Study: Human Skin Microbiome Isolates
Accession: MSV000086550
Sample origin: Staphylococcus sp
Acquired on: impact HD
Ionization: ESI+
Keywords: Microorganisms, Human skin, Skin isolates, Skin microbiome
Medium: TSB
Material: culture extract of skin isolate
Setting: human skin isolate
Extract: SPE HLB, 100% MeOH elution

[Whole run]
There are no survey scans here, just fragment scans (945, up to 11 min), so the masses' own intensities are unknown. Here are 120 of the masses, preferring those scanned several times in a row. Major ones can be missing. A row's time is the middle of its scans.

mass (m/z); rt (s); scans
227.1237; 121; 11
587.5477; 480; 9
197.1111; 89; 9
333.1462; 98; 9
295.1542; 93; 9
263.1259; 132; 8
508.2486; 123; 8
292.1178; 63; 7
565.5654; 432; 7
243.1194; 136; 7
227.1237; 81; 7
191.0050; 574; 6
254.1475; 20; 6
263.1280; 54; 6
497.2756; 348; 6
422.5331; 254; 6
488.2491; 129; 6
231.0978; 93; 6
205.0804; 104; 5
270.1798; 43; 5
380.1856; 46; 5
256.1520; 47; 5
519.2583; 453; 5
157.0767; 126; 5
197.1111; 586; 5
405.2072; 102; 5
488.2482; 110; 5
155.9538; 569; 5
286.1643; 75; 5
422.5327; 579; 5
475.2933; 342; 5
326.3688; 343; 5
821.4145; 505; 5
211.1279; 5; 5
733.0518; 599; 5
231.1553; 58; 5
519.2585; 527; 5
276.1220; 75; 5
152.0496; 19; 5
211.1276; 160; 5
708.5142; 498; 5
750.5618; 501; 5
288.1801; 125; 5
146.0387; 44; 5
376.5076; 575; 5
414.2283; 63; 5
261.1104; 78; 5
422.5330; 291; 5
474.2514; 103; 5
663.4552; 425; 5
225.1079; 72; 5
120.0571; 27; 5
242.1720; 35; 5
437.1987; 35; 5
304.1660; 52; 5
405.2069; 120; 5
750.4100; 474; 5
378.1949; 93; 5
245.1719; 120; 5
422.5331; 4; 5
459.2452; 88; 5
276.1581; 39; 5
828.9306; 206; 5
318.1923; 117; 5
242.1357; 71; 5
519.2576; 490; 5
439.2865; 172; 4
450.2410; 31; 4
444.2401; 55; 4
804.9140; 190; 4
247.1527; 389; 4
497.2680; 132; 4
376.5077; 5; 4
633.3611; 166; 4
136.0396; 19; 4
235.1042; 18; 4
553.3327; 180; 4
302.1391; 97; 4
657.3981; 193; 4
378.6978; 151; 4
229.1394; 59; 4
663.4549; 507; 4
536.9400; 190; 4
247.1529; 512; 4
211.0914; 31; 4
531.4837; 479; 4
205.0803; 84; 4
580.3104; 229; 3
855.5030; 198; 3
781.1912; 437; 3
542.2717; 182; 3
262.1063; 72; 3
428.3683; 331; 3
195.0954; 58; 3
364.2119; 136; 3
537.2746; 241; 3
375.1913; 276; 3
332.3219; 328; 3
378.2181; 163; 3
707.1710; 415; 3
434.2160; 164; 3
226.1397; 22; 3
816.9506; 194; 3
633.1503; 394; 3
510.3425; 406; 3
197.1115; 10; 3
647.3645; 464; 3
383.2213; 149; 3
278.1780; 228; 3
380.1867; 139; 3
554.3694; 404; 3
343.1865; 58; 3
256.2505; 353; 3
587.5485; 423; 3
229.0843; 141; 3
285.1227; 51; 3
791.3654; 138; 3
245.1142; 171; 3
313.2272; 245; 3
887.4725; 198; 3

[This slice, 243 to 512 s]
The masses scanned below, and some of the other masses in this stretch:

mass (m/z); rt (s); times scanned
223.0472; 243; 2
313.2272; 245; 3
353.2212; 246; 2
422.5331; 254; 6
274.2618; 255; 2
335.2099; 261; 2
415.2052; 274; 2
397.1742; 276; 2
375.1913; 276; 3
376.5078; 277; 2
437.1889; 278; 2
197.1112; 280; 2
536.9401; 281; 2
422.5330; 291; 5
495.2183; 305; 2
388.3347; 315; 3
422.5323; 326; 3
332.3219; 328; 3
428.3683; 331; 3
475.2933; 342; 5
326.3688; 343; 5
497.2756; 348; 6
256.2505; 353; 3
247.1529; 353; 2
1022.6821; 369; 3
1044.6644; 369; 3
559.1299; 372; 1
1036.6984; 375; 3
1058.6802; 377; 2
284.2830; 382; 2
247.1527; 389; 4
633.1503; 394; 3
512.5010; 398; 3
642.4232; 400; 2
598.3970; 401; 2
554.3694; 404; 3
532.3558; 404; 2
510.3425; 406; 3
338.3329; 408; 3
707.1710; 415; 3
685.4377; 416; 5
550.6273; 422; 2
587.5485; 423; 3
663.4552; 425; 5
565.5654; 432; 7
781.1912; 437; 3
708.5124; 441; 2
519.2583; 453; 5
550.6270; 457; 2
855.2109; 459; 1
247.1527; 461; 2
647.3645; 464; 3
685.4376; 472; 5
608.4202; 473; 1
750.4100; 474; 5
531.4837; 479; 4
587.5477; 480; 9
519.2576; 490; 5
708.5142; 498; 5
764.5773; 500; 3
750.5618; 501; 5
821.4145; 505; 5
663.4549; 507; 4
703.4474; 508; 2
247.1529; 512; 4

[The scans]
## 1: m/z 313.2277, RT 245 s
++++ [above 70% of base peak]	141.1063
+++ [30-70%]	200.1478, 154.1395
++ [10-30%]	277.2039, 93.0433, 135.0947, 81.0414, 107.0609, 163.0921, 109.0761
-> Small ions: 109.0761 C6H9N2+, 107.0609 C6H7N2+. Formula: undetermined. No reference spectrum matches.

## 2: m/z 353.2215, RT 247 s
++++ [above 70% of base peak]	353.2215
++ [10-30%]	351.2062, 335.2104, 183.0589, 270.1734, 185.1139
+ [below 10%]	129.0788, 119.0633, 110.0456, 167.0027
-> Precursor loses H2O to 335.2104. Formula: undetermined. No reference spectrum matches.

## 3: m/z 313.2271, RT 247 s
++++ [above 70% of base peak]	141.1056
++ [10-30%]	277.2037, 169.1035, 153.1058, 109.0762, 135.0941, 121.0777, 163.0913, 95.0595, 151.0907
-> Small ions: 109.0762 C6H9N2+. Formula: undetermined. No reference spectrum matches.

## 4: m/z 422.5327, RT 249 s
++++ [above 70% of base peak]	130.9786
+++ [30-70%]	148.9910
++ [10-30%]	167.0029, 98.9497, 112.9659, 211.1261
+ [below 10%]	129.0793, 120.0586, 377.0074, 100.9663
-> Reads as inorganic or metal-containing ion. Estimated probability 0.80.

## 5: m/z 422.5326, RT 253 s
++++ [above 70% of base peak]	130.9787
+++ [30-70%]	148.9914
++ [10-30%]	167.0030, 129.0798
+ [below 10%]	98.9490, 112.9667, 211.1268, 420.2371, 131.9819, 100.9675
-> Reads as inorganic or metal-containing ion. Estimated probability 0.80.

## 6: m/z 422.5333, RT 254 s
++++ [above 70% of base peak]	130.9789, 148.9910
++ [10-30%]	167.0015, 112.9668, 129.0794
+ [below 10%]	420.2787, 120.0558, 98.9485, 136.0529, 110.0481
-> Reads as inorganic or metal-containing ion. Estimated probability 0.80.

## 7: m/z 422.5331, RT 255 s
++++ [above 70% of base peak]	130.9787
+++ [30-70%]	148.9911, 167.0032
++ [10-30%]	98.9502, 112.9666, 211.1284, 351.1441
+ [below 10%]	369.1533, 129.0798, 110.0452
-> Reads as inorganic or metal-containing ion. Estimated probability 0.80.

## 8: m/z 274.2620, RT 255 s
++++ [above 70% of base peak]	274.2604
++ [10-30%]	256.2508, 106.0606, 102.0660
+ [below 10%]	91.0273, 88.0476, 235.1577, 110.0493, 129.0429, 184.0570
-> Precursor loses H2O to 256.2508. Small ions: 102.0660 C3H8N3O+. Formula: undetermined. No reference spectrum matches.

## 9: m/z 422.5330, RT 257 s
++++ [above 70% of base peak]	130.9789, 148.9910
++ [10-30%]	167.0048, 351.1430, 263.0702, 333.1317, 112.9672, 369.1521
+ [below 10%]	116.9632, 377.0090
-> Reads as inorganic or metal-containing ion. A better scan would help confirm this. Estimated probability 0.78.

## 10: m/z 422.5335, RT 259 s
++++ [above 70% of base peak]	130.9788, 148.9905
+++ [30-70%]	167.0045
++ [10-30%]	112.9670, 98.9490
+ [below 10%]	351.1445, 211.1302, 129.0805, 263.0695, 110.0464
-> Reads as inorganic or metal-containing ion. Estimated probability 0.80.

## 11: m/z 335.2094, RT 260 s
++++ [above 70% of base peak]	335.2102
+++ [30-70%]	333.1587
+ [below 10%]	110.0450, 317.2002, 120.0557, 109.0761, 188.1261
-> Small ions: 109.0761 C6H9N2+. Formula: undetermined. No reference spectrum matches.

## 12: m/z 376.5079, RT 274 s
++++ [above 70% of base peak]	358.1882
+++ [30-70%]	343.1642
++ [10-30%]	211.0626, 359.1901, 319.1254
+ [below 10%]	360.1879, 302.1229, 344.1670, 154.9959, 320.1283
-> Reads as inorganic or metal-containing ion. A better scan would help confirm this. Estimated probability 0.75.

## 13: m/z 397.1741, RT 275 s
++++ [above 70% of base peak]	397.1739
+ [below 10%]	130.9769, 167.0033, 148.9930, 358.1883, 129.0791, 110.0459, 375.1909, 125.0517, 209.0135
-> Ion formula probably C20H26N2NaO5+. A better scan would help confirm this.

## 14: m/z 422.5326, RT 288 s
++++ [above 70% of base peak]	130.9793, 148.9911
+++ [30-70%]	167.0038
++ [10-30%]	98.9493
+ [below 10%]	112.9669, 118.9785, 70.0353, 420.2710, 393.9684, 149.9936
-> Reads as inorganic or metal-containing ion. Estimated probability 0.80.

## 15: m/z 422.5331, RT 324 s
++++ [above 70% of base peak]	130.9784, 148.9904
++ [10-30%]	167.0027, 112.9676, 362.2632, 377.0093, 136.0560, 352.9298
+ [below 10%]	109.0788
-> Reads as inorganic or metal-containing ion. Estimated probability 0.80.

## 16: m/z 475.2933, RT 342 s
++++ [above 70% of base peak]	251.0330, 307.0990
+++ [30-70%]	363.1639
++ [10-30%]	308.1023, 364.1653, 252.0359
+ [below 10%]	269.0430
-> Ion formula probably C26H35N8O+. Another ion of the same compound would help confirm this. Some main peaks are unassigned, so the spectrum may be mixed.

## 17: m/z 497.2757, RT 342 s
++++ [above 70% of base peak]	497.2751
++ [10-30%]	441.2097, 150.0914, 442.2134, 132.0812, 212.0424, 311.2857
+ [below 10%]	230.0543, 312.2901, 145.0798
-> Ion formula probably C26H34N8NaO+. A better scan would help confirm this.

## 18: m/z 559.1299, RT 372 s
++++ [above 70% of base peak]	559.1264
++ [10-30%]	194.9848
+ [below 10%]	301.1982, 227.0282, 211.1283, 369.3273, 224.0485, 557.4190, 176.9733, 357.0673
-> Ion formula probably C26H25ClN6NaO3S+. A better scan would help confirm this. Estimated probability 0.69.
Possible structures for C26H25ClN6O3S [M+Na]+ (probability): N#CCCN(C1CCCC1)S(=O)(=O)c1ccc(Nc2ncc3c(n2)-c2ccc(Cl)cc2NC(=O)C3)cc1 (8%); [C-]#[N+]CCN(C1CCCC1)S(=O)(=O)c1ccc(Nc2ncc3c(n2)-c2ccc(Cl)cc2NC(=O)C3)cc1 (3%); something else (89%)

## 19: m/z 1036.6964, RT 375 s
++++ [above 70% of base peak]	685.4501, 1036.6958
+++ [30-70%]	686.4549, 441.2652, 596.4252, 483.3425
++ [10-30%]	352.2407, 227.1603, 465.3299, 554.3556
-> Ion formula probably C53H94N7O13+. Another ion of the same compound would help confirm this. Estimated probability 0.66.

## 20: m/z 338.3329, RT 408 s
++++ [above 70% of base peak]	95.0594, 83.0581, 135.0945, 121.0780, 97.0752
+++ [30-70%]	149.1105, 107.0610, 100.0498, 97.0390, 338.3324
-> Formula: undetermined. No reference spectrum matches.

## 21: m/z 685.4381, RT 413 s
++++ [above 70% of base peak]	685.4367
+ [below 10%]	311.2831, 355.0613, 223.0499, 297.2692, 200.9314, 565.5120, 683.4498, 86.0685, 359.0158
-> Composition C42H63NaO4P+; not identified further. Another ion of the same compound would help confirm this.

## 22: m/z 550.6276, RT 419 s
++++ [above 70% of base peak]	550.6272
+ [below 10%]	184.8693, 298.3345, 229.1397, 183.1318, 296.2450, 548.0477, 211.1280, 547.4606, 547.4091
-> Reads as inorganic or metal-containing ion. A better scan would help confirm this. Estimated probability 0.72.

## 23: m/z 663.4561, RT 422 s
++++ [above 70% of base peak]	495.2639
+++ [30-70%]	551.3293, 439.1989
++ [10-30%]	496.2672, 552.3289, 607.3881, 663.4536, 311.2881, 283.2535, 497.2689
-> Composition C42H64O4P+; not identified further. A better scan would help confirm this.

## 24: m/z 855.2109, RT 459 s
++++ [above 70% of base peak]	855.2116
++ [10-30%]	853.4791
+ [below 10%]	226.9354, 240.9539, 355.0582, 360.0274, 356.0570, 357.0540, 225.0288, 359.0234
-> Ion formula probably C42H40NaO18+. A better scan would help confirm this.

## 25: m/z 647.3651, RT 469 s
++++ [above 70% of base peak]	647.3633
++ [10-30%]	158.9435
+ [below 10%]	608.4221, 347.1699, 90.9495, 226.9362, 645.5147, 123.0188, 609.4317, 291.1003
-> Small ions: 123.0188 C5H3N2O2+. Formula: undetermined. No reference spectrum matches.

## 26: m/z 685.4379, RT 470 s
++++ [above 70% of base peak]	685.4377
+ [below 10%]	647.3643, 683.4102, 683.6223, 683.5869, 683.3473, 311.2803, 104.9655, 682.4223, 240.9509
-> Ion formula probably C42H63NaO4P+. Another ion of the same compound would help confirm this.

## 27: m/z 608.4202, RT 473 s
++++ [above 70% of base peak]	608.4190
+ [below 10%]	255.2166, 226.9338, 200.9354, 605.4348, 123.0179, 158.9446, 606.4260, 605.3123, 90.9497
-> Ion formula probably C31H64NO6P2+. A better scan would help confirm this.

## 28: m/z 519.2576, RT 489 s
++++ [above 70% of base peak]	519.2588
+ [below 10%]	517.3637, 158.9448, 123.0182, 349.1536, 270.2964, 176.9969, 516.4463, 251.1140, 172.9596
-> Ion formula probably C27H34F3N4O3+. A better scan would help confirm this.

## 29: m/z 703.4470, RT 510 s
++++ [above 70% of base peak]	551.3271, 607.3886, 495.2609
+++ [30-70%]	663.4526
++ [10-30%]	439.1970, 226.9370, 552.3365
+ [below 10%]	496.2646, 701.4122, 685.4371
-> Ion formula probably C42H65NaO5P+. Estimated probability 0.87.

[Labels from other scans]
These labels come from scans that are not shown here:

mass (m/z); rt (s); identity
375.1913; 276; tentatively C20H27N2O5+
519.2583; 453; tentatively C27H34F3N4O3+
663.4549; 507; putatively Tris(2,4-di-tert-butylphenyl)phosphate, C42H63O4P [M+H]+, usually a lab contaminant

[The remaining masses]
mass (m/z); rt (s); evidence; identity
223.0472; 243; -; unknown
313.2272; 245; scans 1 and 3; unknown
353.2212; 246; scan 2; unknown
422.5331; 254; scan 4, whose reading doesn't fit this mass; unknown
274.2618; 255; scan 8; unknown
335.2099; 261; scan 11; unknown
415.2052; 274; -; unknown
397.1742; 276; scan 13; tentatively C20H26N2NaO5+
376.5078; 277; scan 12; probably an inorganic or metal-containing ion
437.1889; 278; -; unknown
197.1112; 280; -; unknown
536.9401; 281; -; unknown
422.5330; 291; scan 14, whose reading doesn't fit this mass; unknown
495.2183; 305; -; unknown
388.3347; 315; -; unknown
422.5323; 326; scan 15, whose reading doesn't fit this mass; unknown
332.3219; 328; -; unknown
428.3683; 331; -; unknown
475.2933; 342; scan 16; tentatively C26H35N8O+ (the spectrum may be mixed)
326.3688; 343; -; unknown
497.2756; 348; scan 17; tentatively C26H34N8NaO+
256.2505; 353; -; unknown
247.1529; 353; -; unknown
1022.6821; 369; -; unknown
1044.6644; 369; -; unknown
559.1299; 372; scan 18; tentatively C26H25ClN6NaO3S+
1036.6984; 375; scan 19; tentatively C53H94N7O13+
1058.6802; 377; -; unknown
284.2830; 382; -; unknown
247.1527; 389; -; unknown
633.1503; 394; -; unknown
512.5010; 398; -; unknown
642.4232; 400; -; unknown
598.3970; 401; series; probably an ethoxylated polymer, one of a series 44.026 Da apart in neutral mass
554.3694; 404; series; probably an ethoxylated polymer, one of a series 44.026 Da apart in neutral mass
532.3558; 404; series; probably an ethoxylated polymer, one of a series 44.026 Da apart in neutral mass
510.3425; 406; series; probably an ethoxylated polymer, one of a series 44.026 Da apart in neutral mass
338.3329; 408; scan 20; unknown
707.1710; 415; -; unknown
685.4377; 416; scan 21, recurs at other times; probably C42H63NaO4P+ (perhaps background, or a peak's tail)
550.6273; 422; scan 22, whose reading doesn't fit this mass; unknown
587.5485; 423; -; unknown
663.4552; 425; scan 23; probably C42H64O4P+
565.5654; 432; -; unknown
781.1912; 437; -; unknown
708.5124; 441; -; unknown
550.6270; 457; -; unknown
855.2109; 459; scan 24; tentatively C42H40NaO18+
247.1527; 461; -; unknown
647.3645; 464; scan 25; unknown
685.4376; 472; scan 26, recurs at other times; tentatively C42H63NaO4P+ (perhaps background, or a peak's tail)
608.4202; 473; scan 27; tentatively C31H64NO6P2+
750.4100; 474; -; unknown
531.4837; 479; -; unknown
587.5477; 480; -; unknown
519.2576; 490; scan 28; tentatively C27H34F3N4O3+
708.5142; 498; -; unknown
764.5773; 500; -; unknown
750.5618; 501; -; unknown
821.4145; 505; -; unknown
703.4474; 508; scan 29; tentatively C42H65NaO5P+
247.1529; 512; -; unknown